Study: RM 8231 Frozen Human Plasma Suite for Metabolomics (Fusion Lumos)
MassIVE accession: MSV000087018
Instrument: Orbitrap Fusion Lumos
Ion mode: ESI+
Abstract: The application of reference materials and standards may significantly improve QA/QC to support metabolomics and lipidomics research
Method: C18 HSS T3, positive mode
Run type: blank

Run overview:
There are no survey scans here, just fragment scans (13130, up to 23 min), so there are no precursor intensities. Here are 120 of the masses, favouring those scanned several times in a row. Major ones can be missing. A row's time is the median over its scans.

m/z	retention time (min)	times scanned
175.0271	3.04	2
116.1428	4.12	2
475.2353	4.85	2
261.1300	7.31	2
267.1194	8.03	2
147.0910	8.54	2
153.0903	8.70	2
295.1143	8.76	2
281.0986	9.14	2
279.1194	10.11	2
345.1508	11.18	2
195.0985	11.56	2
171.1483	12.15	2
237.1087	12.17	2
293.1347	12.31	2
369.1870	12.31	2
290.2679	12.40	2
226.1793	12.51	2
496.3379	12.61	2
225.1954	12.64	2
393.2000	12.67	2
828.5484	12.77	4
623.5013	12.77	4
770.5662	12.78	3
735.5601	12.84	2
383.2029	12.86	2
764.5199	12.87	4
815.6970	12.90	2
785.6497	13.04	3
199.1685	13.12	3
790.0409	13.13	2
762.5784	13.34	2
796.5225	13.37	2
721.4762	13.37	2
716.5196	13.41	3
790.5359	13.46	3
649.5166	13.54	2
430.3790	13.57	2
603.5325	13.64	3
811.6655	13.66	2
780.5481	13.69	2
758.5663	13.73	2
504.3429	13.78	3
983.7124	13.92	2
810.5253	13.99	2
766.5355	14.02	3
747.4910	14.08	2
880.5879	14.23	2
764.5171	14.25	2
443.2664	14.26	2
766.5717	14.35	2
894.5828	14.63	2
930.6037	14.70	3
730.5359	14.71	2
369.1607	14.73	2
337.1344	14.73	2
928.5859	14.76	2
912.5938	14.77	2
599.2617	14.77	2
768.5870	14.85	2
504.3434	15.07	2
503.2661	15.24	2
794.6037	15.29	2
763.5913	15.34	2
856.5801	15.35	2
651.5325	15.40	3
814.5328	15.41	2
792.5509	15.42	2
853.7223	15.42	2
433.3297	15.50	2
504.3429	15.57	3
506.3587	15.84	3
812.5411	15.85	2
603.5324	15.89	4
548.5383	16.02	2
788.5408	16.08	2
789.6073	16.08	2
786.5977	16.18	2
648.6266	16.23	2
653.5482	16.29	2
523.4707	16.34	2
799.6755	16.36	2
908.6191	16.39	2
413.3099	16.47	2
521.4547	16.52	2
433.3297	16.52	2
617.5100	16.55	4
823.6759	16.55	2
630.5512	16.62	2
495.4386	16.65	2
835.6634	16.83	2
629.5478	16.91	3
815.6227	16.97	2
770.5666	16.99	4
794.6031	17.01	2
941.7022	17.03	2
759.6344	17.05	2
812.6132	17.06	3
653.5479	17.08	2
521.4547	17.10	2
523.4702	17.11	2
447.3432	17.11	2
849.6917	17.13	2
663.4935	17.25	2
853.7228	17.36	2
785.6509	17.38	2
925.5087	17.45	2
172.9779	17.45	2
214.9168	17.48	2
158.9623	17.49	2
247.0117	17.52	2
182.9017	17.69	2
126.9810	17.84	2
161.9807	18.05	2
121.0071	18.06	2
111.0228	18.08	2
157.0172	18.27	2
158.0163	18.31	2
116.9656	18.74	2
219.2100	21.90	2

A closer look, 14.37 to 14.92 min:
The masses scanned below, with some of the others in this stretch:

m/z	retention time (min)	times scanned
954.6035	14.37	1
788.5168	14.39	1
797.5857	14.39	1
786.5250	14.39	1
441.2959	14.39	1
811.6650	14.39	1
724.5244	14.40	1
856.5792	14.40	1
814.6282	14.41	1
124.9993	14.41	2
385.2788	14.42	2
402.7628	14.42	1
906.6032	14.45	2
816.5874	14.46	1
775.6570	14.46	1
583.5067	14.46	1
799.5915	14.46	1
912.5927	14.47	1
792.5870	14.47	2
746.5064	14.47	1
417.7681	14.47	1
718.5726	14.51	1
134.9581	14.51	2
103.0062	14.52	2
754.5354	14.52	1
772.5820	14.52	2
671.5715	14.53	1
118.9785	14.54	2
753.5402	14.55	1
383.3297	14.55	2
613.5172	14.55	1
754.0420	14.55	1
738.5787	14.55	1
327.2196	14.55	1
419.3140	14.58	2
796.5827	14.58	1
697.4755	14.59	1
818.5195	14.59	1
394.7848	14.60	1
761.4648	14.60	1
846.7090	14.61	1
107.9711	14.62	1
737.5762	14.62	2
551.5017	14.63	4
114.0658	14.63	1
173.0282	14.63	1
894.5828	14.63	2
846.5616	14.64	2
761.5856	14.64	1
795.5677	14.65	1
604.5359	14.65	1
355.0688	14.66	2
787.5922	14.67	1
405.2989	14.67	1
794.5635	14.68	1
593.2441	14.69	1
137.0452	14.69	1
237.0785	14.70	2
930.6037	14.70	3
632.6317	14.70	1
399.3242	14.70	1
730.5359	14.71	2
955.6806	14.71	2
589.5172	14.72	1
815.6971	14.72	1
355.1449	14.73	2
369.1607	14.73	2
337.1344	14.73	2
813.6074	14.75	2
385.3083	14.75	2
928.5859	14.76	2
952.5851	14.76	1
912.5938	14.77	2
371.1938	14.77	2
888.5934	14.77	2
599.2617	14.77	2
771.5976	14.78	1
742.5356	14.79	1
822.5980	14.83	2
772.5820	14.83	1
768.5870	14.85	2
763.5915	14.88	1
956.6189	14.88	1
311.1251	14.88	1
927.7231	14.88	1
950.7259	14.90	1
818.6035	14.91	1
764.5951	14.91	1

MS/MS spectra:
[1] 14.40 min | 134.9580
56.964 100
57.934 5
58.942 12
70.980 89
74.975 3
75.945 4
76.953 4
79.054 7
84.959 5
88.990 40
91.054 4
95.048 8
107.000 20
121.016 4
Formula: undetermined. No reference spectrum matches.

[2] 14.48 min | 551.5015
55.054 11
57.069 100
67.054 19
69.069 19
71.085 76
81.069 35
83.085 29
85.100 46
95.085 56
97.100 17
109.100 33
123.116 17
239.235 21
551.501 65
Ion formula probably C35H67O4+.
Peaks:
551.501 = C35H67O4+ precursor
239.235 = C16H31O+
123.116 = C9H15+
109.100 = C8H13+
97.100 = C7H13+
95.085 = C7H11+
85.100 = C6H13+
83.085 = C6H11+
81.069 = C6H9+
71.085 = C5H11+
69.069 = C5H9+
67.054 = C5H7+
57.069 = C4H9+
55.054 = C4H7+

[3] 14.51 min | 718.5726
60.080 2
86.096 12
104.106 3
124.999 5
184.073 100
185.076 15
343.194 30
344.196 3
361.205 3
Level 3: PC O-32:1 | C40H80NO7P | [M+H]+.
Peaks:
184.073 = C5H15NO4P+
124.999 = C2H6O4P+
86.096 = C5H12N+

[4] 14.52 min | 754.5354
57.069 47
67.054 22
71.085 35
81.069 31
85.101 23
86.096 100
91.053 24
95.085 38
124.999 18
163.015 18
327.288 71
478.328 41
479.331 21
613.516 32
Composition C42H77NO8P+; not identified further. (p = 0.96). Likely class: Glycerophospholipids. This scan alone may not settle the call.
Peaks:
613.516 = C40H69O4+
163.015 = C5H8O4P+
124.999 = C2H6O4P+
95.085 = C7H11+
91.053 = C7H7+
86.096 = C5H12N+
85.101 = C6H13+
81.069 = C6H9+
71.085 = C5H11+
67.054 = C5H7+
57.069 = C4H9+

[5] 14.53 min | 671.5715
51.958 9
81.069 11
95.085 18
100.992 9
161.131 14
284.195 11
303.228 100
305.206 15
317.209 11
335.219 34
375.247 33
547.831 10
[M+Na]+ of CE 18:2, C45H76O2. (p = 0.92).
Peaks:
303.228 = C18H32NaO2+
161.131 = C12H17+
95.085 = C7H11+
81.069 = C6H9+

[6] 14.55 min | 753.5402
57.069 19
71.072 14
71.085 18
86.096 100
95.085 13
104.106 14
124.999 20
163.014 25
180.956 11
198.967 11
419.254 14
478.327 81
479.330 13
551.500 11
Low-mass fragments fit 104.106 C5H14NO+, 95.085 C7H11+, 86.096 C5H12N+, 71.085 C5H11+, 57.069 C4H9+. Formula: undetermined. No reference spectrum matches.

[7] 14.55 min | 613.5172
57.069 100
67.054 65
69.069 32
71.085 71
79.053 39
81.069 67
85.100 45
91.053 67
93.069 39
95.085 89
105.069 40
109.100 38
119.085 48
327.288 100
Composition C40H69O4+; not identified further. (p = 1.00).
Peaks:
327.288 = C20H39O3+
119.085 = C9H11+
109.100 = C8H13+
105.069 = C8H9+
95.085 = C7H11+
93.069 = C7H9+
91.053 = C7H7+
85.100 = C6H13+
81.069 = C6H9+
79.053 = C6H7+
71.085 = C5H11+
69.069 = C5H9+
67.054 = C5H7+
57.069 = C4H9+

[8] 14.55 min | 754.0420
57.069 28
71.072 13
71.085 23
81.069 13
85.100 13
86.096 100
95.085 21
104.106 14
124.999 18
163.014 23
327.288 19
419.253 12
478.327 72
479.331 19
Low-mass fragments fit 104.106 C5H14NO+, 95.085 C7H11+, 86.096 C5H12N+, 85.100 C6H13+, 81.069 C6H9+, 71.085 C5H11+, 57.069 C4H9+. Formula: undetermined. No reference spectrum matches.

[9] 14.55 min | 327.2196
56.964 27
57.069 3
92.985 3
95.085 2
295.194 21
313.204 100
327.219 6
Formula candidates: C16H31N4OS+, score 0.12. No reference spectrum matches.

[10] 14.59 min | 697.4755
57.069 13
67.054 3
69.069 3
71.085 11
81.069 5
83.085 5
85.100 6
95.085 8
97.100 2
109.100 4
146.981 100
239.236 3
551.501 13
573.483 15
Ion formula probably C37H71NaO8P+. (p = 0.61).
Peaks:
573.483 = C35H66NaO4+
551.501 = C35H67O4+
146.981 = C2H5NaO4P+
109.100 = C8H13+
95.085 = C7H11+
85.100 = C6H13+
83.085 = C6H11+
81.069 = C6H9+
71.085 = C5H11+
57.069 = C4H9+
Chance of each structure for C37H71O8P [M+Na]+:
49% CCCCCCCCCCCCCCCC(=O)OCC(COP1(=O)OCCO1)OC(=O)CCCCCCCCCCCCCCC
51% not listed

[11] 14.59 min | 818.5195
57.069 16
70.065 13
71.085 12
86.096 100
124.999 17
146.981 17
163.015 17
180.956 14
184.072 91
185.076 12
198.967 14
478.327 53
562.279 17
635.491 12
Low-mass fragments fit 86.096 C5H12N+, 71.085 C5H11+, 70.065 C4H8N+, 57.069 C4H9+. Formula: undetermined. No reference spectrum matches.

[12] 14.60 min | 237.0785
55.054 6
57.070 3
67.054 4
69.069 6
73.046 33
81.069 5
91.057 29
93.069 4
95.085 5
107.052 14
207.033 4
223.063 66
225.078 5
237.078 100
Likely siloxane background ion. (p = 0.95)

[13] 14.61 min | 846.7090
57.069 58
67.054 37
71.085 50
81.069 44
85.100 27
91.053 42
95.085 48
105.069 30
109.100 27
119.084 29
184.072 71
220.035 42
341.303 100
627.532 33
Low-mass fragments fit 119.084 C9H11+, 109.100 C8H13+, 105.069 C8H9+, 95.085 C7H11+, 91.053 C7H7+, 85.100 C6H13+, 81.069 C6H9+, 71.085 C5H11+, 67.054 C5H7+, 57.069 C4H9+. Possible markers: 91.053 (benzyl or tropylium). Formula: undetermined. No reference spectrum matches.

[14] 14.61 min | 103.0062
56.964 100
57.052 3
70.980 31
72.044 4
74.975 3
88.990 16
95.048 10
Likely calcium adduct ion: CaC2H7O2+. (p = 0.87)

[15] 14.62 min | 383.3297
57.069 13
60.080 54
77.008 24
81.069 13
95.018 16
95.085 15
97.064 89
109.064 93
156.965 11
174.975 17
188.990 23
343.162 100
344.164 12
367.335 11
Ion formula probably C27H43O+. This scan alone may not settle the call. Much of the strong signal is not assigned to this ion.

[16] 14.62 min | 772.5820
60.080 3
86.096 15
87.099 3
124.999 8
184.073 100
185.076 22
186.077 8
Composition C43H83NO8P+; not identified further. (p = 1.00). Likely class: Glycerophospholipids.
Peaks:
184.073 = C5H15NO4P+
124.999 = C2H6O4P+
86.096 = C5H12N+

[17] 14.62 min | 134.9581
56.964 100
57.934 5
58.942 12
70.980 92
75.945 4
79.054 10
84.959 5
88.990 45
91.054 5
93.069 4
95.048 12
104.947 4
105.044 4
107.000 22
Formula: undetermined. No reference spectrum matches.

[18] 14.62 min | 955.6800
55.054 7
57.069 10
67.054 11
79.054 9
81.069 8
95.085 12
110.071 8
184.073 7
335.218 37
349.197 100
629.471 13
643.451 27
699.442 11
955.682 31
Ion formula probably C55H96NaO11+.
Peaks:
955.682 = C55H96NaO11+ precursor
629.471 = C37H66NaO6+
349.197 = C20H29O5+
335.218 = C18H32NaO4+
95.085 = C7H11+
81.069 = C6H9+
79.054 = C6H7+
67.054 = C5H7+
57.069 = C4H9+
55.054 = C4H7+

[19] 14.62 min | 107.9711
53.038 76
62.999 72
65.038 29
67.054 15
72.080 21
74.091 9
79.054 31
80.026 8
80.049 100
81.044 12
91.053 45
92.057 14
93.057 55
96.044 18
Formula: undetermined. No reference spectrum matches.

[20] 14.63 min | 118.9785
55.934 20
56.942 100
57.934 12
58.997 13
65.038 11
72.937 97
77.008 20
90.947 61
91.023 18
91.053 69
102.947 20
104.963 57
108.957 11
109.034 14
Likely inorganic or metal-containing ion. (p = 0.80)

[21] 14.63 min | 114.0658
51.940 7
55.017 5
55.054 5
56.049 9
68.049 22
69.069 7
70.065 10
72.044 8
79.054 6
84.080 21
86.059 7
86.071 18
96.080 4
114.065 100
C4H8N3O+; most likely C4H7N3O as [M+H]+. No structure assigned.

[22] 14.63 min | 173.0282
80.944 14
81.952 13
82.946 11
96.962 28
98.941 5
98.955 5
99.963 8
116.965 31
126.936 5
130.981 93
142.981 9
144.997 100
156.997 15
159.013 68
Likely inorganic or metal-containing ion. This scan alone may not settle the call. (p = 0.78)

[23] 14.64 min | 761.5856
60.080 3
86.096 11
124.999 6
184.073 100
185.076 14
Probably PC 34:1, C42H82NO8P, as [M+H]+. What was isolated is the M+1 isotope of that ion. (p = 0.80)

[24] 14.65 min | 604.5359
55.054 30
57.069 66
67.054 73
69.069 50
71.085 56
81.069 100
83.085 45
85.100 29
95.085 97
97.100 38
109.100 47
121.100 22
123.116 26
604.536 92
Low-mass fragments fit 123.116 C9H15+, 121.100 C9H13+, 109.100 C8H13+, 97.100 C7H13+, 95.085 C7H11+, 85.100 C6H13+, 83.085 C6H11+, 81.069 C6H9+, 71.085 C5H11+, 69.069 C5H9+, 67.054 C5H7+, 57.069 C4H9+, 55.054 C4H7+. Formula: undetermined. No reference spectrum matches.

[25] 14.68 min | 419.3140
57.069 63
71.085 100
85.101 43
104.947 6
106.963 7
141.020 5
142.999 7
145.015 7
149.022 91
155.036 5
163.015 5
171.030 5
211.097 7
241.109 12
Tentatively Diisononyl phthalate, CC(C)CCCCCCOC(=O)c1ccccc1C(=O)OCCCCCCC(C)C or a related isomer (C26H42O4, [M+H]+). (p = 0.55). Likely class: Benzene and substituted derivatives. This scan alone may not settle the call.
Peaks:
149.022 = C8H5O3+
85.101 = C6H13+
71.085 = C5H11+
57.069 = C4H9+

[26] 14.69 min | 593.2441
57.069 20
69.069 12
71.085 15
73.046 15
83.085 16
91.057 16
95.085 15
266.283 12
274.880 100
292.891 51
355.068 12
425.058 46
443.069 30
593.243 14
Low-mass fragments fit 95.085 C7H11+, 83.085 C6H11+, 71.085 C5H11+, 69.069 C5H9+, 57.069 C4H9+. Formula: undetermined. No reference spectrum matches.

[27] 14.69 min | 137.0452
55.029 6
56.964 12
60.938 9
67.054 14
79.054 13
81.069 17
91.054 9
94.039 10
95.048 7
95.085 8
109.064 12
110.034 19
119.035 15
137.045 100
C5H5N4O+; most likely C5H4N4O as [M+H]+. No structure assigned.

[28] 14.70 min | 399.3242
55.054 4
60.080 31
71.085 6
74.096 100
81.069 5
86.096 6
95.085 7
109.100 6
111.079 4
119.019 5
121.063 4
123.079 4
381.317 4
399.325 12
Low-mass fragments fit 109.100 C8H13+, 95.085 C7H11+, 86.096 C5H12N+, 74.096 C4H12N+, 71.085 C5H11+, 60.080 C3H10N+. Formula: undetermined. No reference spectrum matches.

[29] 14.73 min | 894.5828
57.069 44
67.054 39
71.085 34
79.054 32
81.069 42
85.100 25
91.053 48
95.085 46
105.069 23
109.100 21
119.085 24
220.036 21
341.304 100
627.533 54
Low-mass fragments fit 119.085 C9H11+, 109.100 C8H13+, 105.069 C8H9+, 95.085 C7H11+, 91.053 C7H7+, 85.100 C6H13+, 81.069 C6H9+, 79.054 C6H7+, 71.085 C5H11+, 67.054 C5H7+, 57.069 C4H9+. Possible markers: 91.053 (benzyl or tropylium). Formula: undetermined. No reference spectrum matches.

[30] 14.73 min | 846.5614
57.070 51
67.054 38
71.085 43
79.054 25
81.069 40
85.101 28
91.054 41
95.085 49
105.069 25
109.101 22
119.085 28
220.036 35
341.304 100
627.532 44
Probably PC 38:5;O, C46H82NO9P, as [M+Na]+. This ion alone may not settle the call. (p = 0.71).
Peaks:
627.532 = C41H71O4+
119.085 = C9H11+
109.101 = C8H13+
105.069 = C8H9+
95.085 = C7H11+
91.054 = C7H7+
85.101 = C6H13+
81.069 = C6H9+
79.054 = C6H7+
71.085 = C5H11+
67.054 = C5H7+
57.070 = C4H9+

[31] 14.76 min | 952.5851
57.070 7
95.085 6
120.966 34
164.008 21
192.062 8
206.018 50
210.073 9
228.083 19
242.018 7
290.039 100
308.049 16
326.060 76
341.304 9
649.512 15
Tentatively CCCCCC=CCC=CCC=CCC=CCCCC(=O)OC(COC(=O)CCCCCCCCCCCCCCCCC)COP(=O)(O)OCCNCC1(O)OCC(O)C(O)C1O or a related isomer (C49H88NO13P, [M+Na]+). (p = 0.52). Likely class: Glycerophospholipids.
Peaks:
341.304 = C21H41O3+
326.060 = C8H18NNaO9P+
308.049 = C8H16NNaO8P+
290.039 = C8H14NNaO7P+
242.018 = C7H10NNaO5P+
228.083 = C8H15NNaO5+
210.073 = C8H13NNaO4+
206.018 = C4H10NNaO5P+
192.062 = C8H11NNaO3+
164.008 = C2H8NNaO4P+
95.085 = C7H11+
57.070 = C4H9+
Chance of each structure for C49H88NO13P [M+Na]+:
36% CCCCCC=CCC=CCC=CCC=CCCCC(=O)OC(COC(=O)CCCCCCCCCCCCCCCCC)COP(=O)(O)OCCNCC1(O)OCC(O)C(O)C1O
3% CCCCCC=CCC=CCC=CCC=CCCCCCC(=O)OC(COC(=O)CCCCCCCCCCCCCCC)COP(=O)(O)OCCNCC1(O)OCC(O)C(O)C1O
61% not listed

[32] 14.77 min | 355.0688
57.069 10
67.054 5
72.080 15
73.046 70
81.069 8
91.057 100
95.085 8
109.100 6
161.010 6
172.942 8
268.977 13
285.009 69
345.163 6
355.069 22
Likely metal adduct ion. (p = 0.97)

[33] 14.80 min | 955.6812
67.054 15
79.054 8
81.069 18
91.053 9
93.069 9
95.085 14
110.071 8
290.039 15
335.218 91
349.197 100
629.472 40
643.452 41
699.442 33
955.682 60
Ion formula probably C55H96NaO11+.
Peaks:
955.682 = C55H96NaO11+ precursor
699.442 = C39H64NaO9+
349.197 = C20H29O5+
335.218 = C18H32NaO4+
290.039 = C14H10O7+•
95.085 = C7H11+
93.069 = C7H9+
91.053 = C7H7+
81.069 = C6H9+
79.054 = C6H7+
67.054 = C5H7+

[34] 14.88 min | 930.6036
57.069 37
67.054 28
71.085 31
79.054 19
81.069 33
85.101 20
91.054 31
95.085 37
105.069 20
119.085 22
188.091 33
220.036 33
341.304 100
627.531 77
Comes out with scan 31, and the two masses fit one molecule, C49H88NO13P, as [M+Na]+ there and [M+H]+ here. Tentatively CCCCCC=CCC=CCC=CCC=CCCCC(=O)OC(COC(=O)CCCCCCCCCCCCCCCCC)COP(=O)(O)OCCNCC1(O)OCC(O)C(O)C1O or a related isomer (C49H88NO13P, [M+H]+). (p = 0.52).
Peaks:
627.531 = C41H71O4+
341.304 = C21H41O3+
220.036 = C7H11NO5P+
188.091 = C8H14NO4+
119.085 = C9H11+
105.069 = C8H9+
95.085 = C7H11+
91.054 = C7H7+
85.101 = C6H13+
81.069 = C6H9+
79.054 = C6H7+
71.085 = C5H11+
67.054 = C5H7+
57.069 = C4H9+
Chance of each structure for C49H88NO13P [M+H]+:
29% CCCCCC=CCC=CCC=CCC=CCCCC(=O)OC(COC(=O)CCCCCCCCCCCCCCCCC)COP(=O)(O)OCCNCC1(O)OCC(O)C(O)C1O
71% not listed

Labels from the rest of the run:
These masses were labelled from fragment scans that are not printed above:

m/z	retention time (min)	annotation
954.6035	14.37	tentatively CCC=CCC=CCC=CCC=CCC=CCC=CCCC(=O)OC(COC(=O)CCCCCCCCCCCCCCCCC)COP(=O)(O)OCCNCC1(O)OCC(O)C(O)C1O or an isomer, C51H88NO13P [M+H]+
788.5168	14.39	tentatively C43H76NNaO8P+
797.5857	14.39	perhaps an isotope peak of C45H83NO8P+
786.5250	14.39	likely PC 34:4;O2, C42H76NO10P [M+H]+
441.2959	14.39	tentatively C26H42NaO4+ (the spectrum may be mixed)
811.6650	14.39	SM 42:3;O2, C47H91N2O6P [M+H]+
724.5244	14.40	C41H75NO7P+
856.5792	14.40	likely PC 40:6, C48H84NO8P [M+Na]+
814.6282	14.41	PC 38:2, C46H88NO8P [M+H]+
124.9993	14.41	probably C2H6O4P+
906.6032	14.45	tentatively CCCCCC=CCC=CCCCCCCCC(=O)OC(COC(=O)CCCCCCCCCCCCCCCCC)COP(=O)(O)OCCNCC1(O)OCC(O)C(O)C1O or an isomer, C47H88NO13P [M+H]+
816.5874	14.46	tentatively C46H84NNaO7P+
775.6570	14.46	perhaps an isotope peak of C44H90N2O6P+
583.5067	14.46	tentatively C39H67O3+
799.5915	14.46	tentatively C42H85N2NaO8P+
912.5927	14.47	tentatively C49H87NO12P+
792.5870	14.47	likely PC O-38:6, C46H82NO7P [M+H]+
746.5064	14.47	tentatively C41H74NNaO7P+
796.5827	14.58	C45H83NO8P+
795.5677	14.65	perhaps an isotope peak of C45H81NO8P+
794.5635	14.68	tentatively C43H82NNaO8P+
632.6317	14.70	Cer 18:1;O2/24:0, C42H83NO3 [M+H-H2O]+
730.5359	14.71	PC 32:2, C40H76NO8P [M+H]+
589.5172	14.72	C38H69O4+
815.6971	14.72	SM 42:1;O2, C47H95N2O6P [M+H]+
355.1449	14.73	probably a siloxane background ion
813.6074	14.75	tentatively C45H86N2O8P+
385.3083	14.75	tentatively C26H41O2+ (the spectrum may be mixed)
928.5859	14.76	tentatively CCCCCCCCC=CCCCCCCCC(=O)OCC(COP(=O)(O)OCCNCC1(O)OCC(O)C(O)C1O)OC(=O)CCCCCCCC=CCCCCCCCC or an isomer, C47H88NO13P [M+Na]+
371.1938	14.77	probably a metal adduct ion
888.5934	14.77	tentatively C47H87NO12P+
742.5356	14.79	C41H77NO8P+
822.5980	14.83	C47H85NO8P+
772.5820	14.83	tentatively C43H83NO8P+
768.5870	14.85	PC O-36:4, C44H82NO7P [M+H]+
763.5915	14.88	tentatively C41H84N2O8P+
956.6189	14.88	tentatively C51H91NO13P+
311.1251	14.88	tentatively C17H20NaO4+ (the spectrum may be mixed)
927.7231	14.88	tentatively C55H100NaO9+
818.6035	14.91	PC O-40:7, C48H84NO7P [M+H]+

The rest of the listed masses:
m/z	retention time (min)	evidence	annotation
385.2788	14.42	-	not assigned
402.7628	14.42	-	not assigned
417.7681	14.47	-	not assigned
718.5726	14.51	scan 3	PC O-32:1, C40H80NO7P [M+H]+
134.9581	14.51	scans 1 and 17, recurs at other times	not assigned (perhaps background, or a peak's tail)
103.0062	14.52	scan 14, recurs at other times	probably a calcium adduct ion (perhaps background, or a peak's tail)
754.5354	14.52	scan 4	probably C42H77NO8P+
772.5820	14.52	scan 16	C43H83NO8P+
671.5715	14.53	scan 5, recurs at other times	CE 18:2, C45H76O2 [M+Na]+ (perhaps background, or a peak's tail)
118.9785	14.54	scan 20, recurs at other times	probably an inorganic or metal-containing ion (perhaps background, or a peak's tail)
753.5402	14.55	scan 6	not assigned
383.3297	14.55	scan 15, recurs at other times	tentatively C27H43O+ (the spectrum may be mixed) (perhaps background, or a peak's tail)
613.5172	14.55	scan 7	C40H69O4+
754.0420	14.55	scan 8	not assigned
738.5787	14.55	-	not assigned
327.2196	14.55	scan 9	not assigned
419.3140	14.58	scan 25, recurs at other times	tentatively Diisononyl phthalate or an isomer, C26H42O4 [M+H]+, usually a lab contaminant (perhaps background, or a peak's tail)
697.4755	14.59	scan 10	tentatively C37H71NaO8P+
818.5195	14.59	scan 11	not assigned
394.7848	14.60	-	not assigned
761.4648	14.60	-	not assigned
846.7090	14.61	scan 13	not assigned
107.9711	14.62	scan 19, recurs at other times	not assigned (perhaps background, or a peak's tail)
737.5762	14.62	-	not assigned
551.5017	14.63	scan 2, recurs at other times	tentatively C35H67O4+ (perhaps background, or a peak's tail)
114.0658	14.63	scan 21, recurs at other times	probably C4H7N3O [M+H]+ (perhaps background, or a peak's tail)
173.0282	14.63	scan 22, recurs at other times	probably an inorganic or metal-containing ion (perhaps background, or a peak's tail)
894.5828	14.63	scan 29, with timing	probably [M+H-2H2O]+ of the molecule that gives 930.6037 (C49H88NO13P)
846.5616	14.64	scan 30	likely PC 38:5;O, C46H82NO9P [M+Na]+
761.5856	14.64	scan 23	perhaps an isotope peak of C42H83NO8P+
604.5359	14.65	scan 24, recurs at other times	not assigned (perhaps background, or a peak's tail)
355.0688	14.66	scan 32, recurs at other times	probably a metal adduct ion (perhaps background, or a peak's tail)
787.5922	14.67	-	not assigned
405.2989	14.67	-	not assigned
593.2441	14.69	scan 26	not assigned
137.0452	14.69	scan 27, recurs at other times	probably C5H4N4O [M+H]+ (perhaps background, or a peak's tail)
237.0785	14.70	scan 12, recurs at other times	probably a siloxane background ion (perhaps background, or a peak's tail)
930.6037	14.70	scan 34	tentatively CCCCCC=CCC=CCC=CCC=CCCCC(=O)OC(COC(=O)CCCCCCCCCCCCCCCCC)COP(=O)(O)OCCNCC1(O)OCC(O)C(O)C1O or an isomer, C49H88NO13P [M+H]+
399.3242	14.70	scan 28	not assigned
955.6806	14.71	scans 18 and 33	tentatively C55H96NaO11+
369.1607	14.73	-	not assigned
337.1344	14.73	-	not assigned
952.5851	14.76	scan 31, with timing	probably [M+Na]+ of the molecule that gives 930.6037 (C49H88NO13P)
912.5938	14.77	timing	probably [M+H-H2O]+ of the molecule that gives 930.6037 (C49H88NO13P)
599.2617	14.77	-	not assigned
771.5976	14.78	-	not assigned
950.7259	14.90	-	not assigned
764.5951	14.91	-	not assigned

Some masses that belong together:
- At 14.70 min, 4 masses probably come from one molecule, tentatively CCCCCC=CCC=CCC=CCC=CCCCC(=O)OC(COC(=O)CCCCCCCCCCCCCCCCC)COP(=O)(O)OCCNCC1(O)OCC(O)C(O)C1O or an isomer (C49H88NO13P): 930.6037 [M+H]+, 952.5851 [M+Na]+, 912.5938 [M+H-H2O]+ and 894.5828 [M+H-2H2O]+.